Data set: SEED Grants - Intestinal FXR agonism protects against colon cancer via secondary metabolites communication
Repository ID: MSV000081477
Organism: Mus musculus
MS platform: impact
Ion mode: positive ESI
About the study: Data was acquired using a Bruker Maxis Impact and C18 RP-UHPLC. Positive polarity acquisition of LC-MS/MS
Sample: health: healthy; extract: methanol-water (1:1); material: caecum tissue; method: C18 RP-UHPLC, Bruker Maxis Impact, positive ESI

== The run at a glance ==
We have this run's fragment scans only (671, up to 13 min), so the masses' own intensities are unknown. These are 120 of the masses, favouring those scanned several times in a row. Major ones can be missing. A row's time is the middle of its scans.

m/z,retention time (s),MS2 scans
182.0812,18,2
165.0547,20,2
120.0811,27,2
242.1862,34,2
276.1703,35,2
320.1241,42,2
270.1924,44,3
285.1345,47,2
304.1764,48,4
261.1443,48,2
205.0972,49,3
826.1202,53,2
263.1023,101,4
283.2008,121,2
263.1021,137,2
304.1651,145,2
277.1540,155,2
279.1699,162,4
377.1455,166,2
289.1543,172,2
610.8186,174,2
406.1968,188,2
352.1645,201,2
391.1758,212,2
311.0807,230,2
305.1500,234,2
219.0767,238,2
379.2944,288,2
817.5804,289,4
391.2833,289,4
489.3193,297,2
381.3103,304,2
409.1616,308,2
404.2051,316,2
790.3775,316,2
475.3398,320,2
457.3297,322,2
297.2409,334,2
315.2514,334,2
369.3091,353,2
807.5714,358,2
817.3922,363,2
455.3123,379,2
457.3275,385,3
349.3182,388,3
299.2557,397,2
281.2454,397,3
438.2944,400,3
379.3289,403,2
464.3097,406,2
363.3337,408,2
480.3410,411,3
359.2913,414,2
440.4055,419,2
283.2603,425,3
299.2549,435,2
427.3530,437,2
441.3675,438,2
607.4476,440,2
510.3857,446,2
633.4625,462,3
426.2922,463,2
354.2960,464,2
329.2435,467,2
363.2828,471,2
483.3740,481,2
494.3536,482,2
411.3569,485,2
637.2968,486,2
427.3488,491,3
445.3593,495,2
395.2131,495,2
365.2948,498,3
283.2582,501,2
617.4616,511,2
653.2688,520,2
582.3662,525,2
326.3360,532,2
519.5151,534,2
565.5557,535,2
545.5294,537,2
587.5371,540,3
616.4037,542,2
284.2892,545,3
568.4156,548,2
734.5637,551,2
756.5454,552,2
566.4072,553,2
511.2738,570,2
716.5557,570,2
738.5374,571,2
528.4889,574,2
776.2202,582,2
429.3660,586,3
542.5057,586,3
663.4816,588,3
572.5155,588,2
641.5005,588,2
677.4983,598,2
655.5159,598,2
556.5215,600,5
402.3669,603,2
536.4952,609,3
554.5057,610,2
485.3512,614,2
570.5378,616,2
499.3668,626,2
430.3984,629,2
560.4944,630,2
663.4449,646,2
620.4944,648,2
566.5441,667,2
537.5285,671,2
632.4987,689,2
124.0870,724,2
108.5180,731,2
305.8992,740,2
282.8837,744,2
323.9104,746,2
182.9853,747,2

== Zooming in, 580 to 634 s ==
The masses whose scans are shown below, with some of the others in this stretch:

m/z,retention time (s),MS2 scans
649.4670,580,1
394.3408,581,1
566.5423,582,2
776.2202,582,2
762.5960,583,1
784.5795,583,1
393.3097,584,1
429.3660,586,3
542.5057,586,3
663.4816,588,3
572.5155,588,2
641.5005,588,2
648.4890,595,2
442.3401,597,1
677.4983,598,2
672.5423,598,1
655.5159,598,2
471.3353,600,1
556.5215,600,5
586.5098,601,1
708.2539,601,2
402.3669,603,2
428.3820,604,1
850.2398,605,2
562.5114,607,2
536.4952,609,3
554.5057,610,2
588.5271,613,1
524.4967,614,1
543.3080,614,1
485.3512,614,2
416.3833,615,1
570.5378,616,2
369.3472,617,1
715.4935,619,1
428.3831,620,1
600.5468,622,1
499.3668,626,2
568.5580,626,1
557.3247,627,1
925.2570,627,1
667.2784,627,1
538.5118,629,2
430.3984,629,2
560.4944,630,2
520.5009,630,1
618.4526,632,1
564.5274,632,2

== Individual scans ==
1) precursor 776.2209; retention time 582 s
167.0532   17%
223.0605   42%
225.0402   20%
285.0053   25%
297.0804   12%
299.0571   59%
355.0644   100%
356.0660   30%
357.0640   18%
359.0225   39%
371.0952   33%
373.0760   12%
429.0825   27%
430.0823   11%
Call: Likely siloxane background ion.

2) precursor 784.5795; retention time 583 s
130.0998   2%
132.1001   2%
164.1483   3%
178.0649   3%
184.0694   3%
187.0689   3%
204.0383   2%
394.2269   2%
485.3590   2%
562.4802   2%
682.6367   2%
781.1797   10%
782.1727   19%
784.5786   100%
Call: Tentative composition C44H83NO8P+.

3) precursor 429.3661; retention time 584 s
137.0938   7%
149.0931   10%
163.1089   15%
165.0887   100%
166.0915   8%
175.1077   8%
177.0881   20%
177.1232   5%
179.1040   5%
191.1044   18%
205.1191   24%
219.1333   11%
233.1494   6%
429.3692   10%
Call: Tentative composition C29H49O2+. A better scan would help confirm this. Much of the strong signal is not assigned to this ion.

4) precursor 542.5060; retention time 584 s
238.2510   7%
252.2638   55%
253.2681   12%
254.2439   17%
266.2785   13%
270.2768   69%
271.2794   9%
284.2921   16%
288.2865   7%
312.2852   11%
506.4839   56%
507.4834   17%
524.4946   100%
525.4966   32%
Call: Precursor loses H2O to 524.4946, 2 H2O to 506.4839. Tentative composition C33H68NO4+. A better scan would help confirm this.

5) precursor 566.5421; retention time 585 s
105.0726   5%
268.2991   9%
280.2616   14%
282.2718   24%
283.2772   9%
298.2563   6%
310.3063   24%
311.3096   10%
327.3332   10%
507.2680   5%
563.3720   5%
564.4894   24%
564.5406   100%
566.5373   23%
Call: Tentative composition C36H72NO3+. A better scan would help confirm this.

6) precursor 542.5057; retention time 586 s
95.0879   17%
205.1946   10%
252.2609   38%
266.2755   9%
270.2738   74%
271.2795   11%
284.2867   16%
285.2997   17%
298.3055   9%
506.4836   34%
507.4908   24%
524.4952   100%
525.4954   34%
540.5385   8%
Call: Precursor loses H2O to 524.4952, 2 H2O to 506.4836.

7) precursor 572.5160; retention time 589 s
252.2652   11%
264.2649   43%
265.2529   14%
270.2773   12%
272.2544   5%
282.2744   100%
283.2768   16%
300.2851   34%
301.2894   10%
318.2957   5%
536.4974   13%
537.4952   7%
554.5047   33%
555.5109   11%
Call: Precursor loses H2O to 554.5047, 2 H2O to 536.4974.

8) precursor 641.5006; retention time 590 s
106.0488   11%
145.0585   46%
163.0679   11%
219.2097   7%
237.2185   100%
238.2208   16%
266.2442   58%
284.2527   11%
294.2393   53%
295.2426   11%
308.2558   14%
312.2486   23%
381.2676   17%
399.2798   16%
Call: Peaks explained: 381.2676 C22H37O5+, 294.2393 C18H32NO2+, 237.2185 C16H29O+. C36H69N2O7+; most likely C36H68N2O7 as [M+H]+. No structure assigned. Likely class: Carboxylic acids and derivatives.
Ranked candidates for C36H68N2O7 [M+H]+:
- CC(C)CCCCCCCCCCCC(=O)OC(CCCCCCCCCCC(C)C)CC(=O)NCC(=O)NC(CO)C(=O)O (9%)
- Topostin D (D640), CCCCCCCCCCCCCC(CC(=O)NCC(=O)NC(CO)C(=O)O)OC(=O)CCCCCCCCCCCC(C)C (9%)
- NAGlySer 15:0/16:0, CCCCCCCCCCCCCCC(=O)OC(CCCCCCCC)CCCCCCC(=O)NCC(=O)NC(CO)C(=O)O (5%)
- none of these (77%)

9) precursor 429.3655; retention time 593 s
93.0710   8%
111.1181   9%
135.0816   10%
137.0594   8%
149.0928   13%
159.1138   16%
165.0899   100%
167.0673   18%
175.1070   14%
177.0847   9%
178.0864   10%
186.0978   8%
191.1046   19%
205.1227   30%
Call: Fragments with one fitting formula: 111.1181 C8H15+, 93.0710 C7H9+. Tentative formulas, best first: C24H49N2O4+, score 0.28.

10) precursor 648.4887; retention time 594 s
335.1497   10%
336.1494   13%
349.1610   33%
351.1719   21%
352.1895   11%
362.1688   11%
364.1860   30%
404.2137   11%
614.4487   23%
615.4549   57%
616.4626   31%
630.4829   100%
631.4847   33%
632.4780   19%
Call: Precursor loses H2O to 630.4829, CH4O to 616.4626.

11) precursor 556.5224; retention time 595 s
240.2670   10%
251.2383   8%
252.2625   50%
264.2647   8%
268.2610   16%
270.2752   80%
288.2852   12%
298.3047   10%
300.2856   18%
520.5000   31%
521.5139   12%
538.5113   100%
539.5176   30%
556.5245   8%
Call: Precursor loses H2O to 538.5113, 2 H2O to 520.5000. Ion formula C34H70NO4+; adduct and structure open. A better scan would help confirm this. Much of the strong signal is not assigned to this ion.

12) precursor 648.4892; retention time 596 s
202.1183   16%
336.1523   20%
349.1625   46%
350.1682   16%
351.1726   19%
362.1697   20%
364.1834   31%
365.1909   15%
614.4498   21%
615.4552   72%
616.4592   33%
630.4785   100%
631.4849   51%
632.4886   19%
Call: Precursor loses H2O to 630.4785. Tentative formulas, best first: C37H66N3O6+, score 0.37.

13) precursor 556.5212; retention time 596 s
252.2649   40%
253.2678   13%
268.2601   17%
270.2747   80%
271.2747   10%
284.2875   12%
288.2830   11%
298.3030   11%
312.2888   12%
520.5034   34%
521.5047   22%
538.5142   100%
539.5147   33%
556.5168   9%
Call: Precursor loses H2O to 538.5142, 2 H2O to 520.5034. Ion formula C34H70NO4+; adduct and structure open. A better scan would help confirm this. Much of the strong signal is not assigned to this ion.

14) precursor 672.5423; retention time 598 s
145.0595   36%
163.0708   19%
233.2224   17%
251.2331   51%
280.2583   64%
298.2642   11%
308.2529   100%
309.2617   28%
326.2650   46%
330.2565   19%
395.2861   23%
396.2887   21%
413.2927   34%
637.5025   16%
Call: Precursor loses H2O + NH3 to 637.5025. Tentative composition C37H74N3O7+. Another ion of the same compound would help confirm this.

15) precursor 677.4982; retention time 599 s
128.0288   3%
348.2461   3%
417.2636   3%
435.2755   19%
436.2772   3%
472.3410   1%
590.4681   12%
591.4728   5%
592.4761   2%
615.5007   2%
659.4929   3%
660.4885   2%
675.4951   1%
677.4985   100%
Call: Precursor loses H2O to 659.4929. C37H70N2NaO7+; most likely C37H70N2O7 as [M+Na]+. No structure assigned. A better scan would help confirm this.
Ranked candidates for C37H70N2O7 [M+Na]+:
- CC(C)CCCCCCCCCCCC(=O)OC(CCCCCCCCCCCC(C)C)CC(=O)NCC(=O)NC(CO)C(=O)O (35%)
- NAGlySer 15:0/17:0, CCCCCCCCCCCCCCC(=O)OC(CCCCCCCC)CCCCCCCC(=O)NCC(=O)NC(CO)C(=O)O (5%)
- CCCC(C)CCCCCCCCCC(CC(=O)NCC(=O)NC(CO)C(=O)O)OC(=O)CCCCCCCCCCCC(C)C (3%)
- none of these (57%)

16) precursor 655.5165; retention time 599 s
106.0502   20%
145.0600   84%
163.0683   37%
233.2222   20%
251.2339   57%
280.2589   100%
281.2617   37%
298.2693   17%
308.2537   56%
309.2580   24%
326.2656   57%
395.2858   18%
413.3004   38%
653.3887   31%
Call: Comes out with scan 15, and together they fit one molecule, C37H70N2O7, as [M+Na]+ there and [M+H]+ here. That would make the ion C37H71N2O7+.
Ranked candidates for C37H70N2O7 [M+H]+:
- CC(C)CCCCCCCCCCCC(=O)OC(CCCCCCCCCCCC(C)C)CC(=O)NCC(=O)NC(CO)C(=O)O (49%)
- NAGlySer 15:0/17:0, CCCCCCCCCCCCCCC(=O)OC(CCCCCCCC)CCCCCCCC(=O)NCC(=O)NC(CO)C(=O)O (5%)
- none of these (46%)

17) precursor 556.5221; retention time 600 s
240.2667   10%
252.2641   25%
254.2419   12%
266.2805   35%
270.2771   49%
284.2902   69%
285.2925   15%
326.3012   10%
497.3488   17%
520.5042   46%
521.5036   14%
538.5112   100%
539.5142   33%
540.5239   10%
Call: Precursor loses H2O to 538.5112, 2 H2O to 520.5042. Assigned product ions: 520.5042 C34H66NO2+, 326.3012 C20H40NO2+, 270.2771 C17H36NO+, 240.2667 C16H34N+. Tentative composition C34H70NO4+. Much of the strong signal is not assigned to this ion.

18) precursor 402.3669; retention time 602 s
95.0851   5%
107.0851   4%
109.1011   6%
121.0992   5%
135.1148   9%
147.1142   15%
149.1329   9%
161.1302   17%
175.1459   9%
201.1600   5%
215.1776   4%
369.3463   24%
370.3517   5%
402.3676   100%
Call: Ion formula C27H48NO+; adduct and structure open. A better scan would help confirm this.

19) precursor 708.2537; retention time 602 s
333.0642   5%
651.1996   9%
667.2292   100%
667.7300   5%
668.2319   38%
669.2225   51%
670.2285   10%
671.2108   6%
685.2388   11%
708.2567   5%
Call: Tentative formulas, best first: C33H42NO16+, score 0.09.

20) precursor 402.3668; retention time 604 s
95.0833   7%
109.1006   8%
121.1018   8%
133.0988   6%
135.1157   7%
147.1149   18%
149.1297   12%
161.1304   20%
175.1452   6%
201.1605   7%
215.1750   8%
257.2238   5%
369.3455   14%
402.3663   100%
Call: Tentative formulas, best first: C22H48N3O3+, score 0.83. Top candidate: [M+H]+ of C22H47N3O3. Assuming C22H48N3O3+: assigned ions: 161.1304 C12H17+, 149.1297 C6H17N2O2+, 147.1149 C11H15+, 121.1018 C9H13+.

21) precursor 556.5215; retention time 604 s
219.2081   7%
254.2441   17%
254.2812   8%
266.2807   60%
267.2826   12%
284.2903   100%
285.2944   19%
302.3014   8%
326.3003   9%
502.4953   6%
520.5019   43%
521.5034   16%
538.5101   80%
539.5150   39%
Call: Precursor loses H2O to 538.5101, 2 H2O to 520.5019. Tentative composition C34H70NO4+. A better scan would help confirm this. Much of the strong signal is not assigned to this ion.

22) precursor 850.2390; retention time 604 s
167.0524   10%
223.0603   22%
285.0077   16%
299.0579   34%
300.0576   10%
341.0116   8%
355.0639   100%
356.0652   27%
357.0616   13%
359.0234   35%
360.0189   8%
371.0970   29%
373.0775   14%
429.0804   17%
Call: Likely siloxane background ion.

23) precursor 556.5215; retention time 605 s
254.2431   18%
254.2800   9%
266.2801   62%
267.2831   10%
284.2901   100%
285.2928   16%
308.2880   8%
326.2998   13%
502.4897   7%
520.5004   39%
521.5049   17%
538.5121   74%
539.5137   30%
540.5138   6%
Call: Precursor loses H2O to 538.5121, 2 H2O to 520.5004.

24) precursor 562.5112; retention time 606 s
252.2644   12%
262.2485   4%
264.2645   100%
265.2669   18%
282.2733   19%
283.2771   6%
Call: Tentative composition C36H68NO3+. Another ion of the same compound would help confirm this. Much of the strong signal is not assigned to this ion.

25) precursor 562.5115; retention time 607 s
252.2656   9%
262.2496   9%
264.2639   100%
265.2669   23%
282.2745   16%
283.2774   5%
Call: Tentative composition C36H68NO3+. Another ion of the same compound would help confirm this. Much of the strong signal is not assigned to this ion.

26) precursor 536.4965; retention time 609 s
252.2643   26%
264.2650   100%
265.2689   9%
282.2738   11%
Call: Tentative composition C34H66NO3+. A better scan would help confirm this. Much of the strong signal is not assigned to this ion.

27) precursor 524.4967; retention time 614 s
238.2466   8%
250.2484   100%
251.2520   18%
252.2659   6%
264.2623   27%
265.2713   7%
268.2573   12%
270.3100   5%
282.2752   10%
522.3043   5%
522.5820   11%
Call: Tentative composition C33H66NO3+. A better scan would help confirm this. Much of the strong signal is not assigned to this ion.

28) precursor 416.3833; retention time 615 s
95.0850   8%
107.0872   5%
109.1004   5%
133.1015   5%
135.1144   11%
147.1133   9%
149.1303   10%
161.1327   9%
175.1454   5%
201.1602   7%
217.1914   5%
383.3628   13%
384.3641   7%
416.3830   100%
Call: Ion formula C28H50NO+; adduct and structure open. A better scan would help confirm this.

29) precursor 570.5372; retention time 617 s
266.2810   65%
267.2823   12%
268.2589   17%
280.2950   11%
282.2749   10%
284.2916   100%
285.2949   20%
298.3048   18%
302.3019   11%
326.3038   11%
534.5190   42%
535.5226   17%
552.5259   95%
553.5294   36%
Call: Precursor loses H2O to 552.5259, 2 H2O to 534.5190. Probably Cer 35:0;O3, C35H71NO4, as [M+H]+. A better scan would help confirm this.

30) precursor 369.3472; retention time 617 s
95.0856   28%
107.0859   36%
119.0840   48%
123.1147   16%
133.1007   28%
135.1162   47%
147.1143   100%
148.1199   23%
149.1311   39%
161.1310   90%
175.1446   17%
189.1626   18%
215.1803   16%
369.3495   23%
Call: Peaks explained: 161.1310 C12H17+, 119.0840 C9H11+. Ion formula C27H45+; adduct and structure open.

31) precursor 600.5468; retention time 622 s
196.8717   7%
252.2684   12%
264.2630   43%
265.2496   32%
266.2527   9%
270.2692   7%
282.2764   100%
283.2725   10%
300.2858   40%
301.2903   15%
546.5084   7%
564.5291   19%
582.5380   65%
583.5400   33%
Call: Precursor loses H2O to 582.5380, 2 H2O to 564.5291. C36H74NO5+; most likely C36H73NO5 as [M+H]+. No structure assigned. A better scan would help confirm this.

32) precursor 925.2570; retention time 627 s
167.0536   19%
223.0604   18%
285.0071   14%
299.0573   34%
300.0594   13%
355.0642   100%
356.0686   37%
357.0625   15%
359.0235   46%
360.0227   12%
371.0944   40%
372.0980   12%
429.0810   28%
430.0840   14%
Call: Likely siloxane background ion. A better scan would help confirm this.

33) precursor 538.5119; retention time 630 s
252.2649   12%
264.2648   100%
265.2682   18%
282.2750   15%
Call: Tentative composition C34H68NO3+. A better scan would help confirm this. Much of the strong signal is not assigned to this ion.

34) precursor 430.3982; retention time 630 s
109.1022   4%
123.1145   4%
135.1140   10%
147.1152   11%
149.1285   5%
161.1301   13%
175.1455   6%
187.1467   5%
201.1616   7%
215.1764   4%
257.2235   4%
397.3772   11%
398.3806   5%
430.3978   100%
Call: Fragments with one fitting formula: 109.1022 C8H13+.

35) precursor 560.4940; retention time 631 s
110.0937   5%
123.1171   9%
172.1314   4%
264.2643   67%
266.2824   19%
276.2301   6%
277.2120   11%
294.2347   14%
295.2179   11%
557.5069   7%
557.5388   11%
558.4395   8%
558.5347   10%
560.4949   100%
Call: Probably Cer 34:1;O2, C34H67NO3, as [M+Na]+. Another ion of the same compound would help confirm this.

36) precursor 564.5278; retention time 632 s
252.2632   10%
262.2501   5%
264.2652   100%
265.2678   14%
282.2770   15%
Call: Tentatively the lipid Cer 36:2;O2 (C36H69NO3, [M+H]+). A better scan would help confirm this.

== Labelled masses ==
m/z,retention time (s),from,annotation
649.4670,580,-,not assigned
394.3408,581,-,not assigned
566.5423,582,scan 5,tentatively C36H72NO3+
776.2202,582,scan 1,probably a siloxane background ion
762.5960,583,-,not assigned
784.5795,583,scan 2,tentatively C44H83NO8P+
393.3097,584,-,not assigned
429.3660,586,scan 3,tentatively C29H49O2+ (the spectrum may be mixed)
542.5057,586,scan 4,tentatively C33H68NO4+
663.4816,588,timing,probably [M+Na]+ of the molecule that gives 641.5005 (C36H68N2O7)
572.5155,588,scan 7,not assigned
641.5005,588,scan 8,probably C36H68N2O7 [M+H]+
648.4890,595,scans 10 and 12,not assigned
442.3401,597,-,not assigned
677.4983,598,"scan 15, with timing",probably [M+Na]+ of the molecule that gives 655.5159 (C37H70N2O7)
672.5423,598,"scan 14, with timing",probably [M+NH4]+ of the molecule that gives 655.5159 (C37H70N2O7)
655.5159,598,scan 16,probably C37H70N2O7 [M+H]+
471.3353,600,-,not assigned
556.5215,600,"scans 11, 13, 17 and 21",probably C34H70NO4+ (the spectrum may be mixed)
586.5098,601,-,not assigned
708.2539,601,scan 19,not assigned
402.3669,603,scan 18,probably C27H48NO+
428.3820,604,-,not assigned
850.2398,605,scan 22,probably a siloxane background ion
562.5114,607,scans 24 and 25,tentatively C36H68NO3+ (the spectrum may be mixed)
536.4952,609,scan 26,tentatively C34H66NO3+ (the spectrum may be mixed)
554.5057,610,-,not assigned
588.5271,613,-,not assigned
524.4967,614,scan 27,tentatively C33H66NO3+ (the spectrum may be mixed)
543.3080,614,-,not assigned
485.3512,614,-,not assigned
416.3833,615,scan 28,probably C28H50NO+
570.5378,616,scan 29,"likely Cer 35:0;O3, C35H71NO4 [M+H]+"
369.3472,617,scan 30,C27H45+
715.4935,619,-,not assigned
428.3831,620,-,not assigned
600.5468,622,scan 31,probably C36H73NO5 [M+H]+
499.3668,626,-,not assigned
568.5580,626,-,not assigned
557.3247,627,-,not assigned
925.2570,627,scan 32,probably a siloxane background ion
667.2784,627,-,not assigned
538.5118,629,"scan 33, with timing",probably [M+H]+ of the molecule that gives 560.4944 (likely Cer 34:1;O2)
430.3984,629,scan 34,not assigned
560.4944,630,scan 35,"likely Cer 34:1;O2, C34H67NO3 [M+Na]+"
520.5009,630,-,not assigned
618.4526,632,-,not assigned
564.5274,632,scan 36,"tentatively Cer 36:2;O2, C36H69NO3 [M+H]+"

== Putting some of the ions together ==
- At 588 s, 2 masses probably come from one molecule, C36H68N2O7: 641.5005 [M+H]+ and 663.4816 [M+Na]+.
- At 598 s, 3 masses probably come from one molecule, C37H70N2O7: 655.5159 [M+H]+, 677.4983 [M+Na]+ and 672.5423 [M+NH4]+.
- At 630 s, 2 masses probably come from one molecule, likely Cer 34:1;O2 (C34H67NO3): 560.4944 [M+Na]+ and 538.5118 [M+H]+.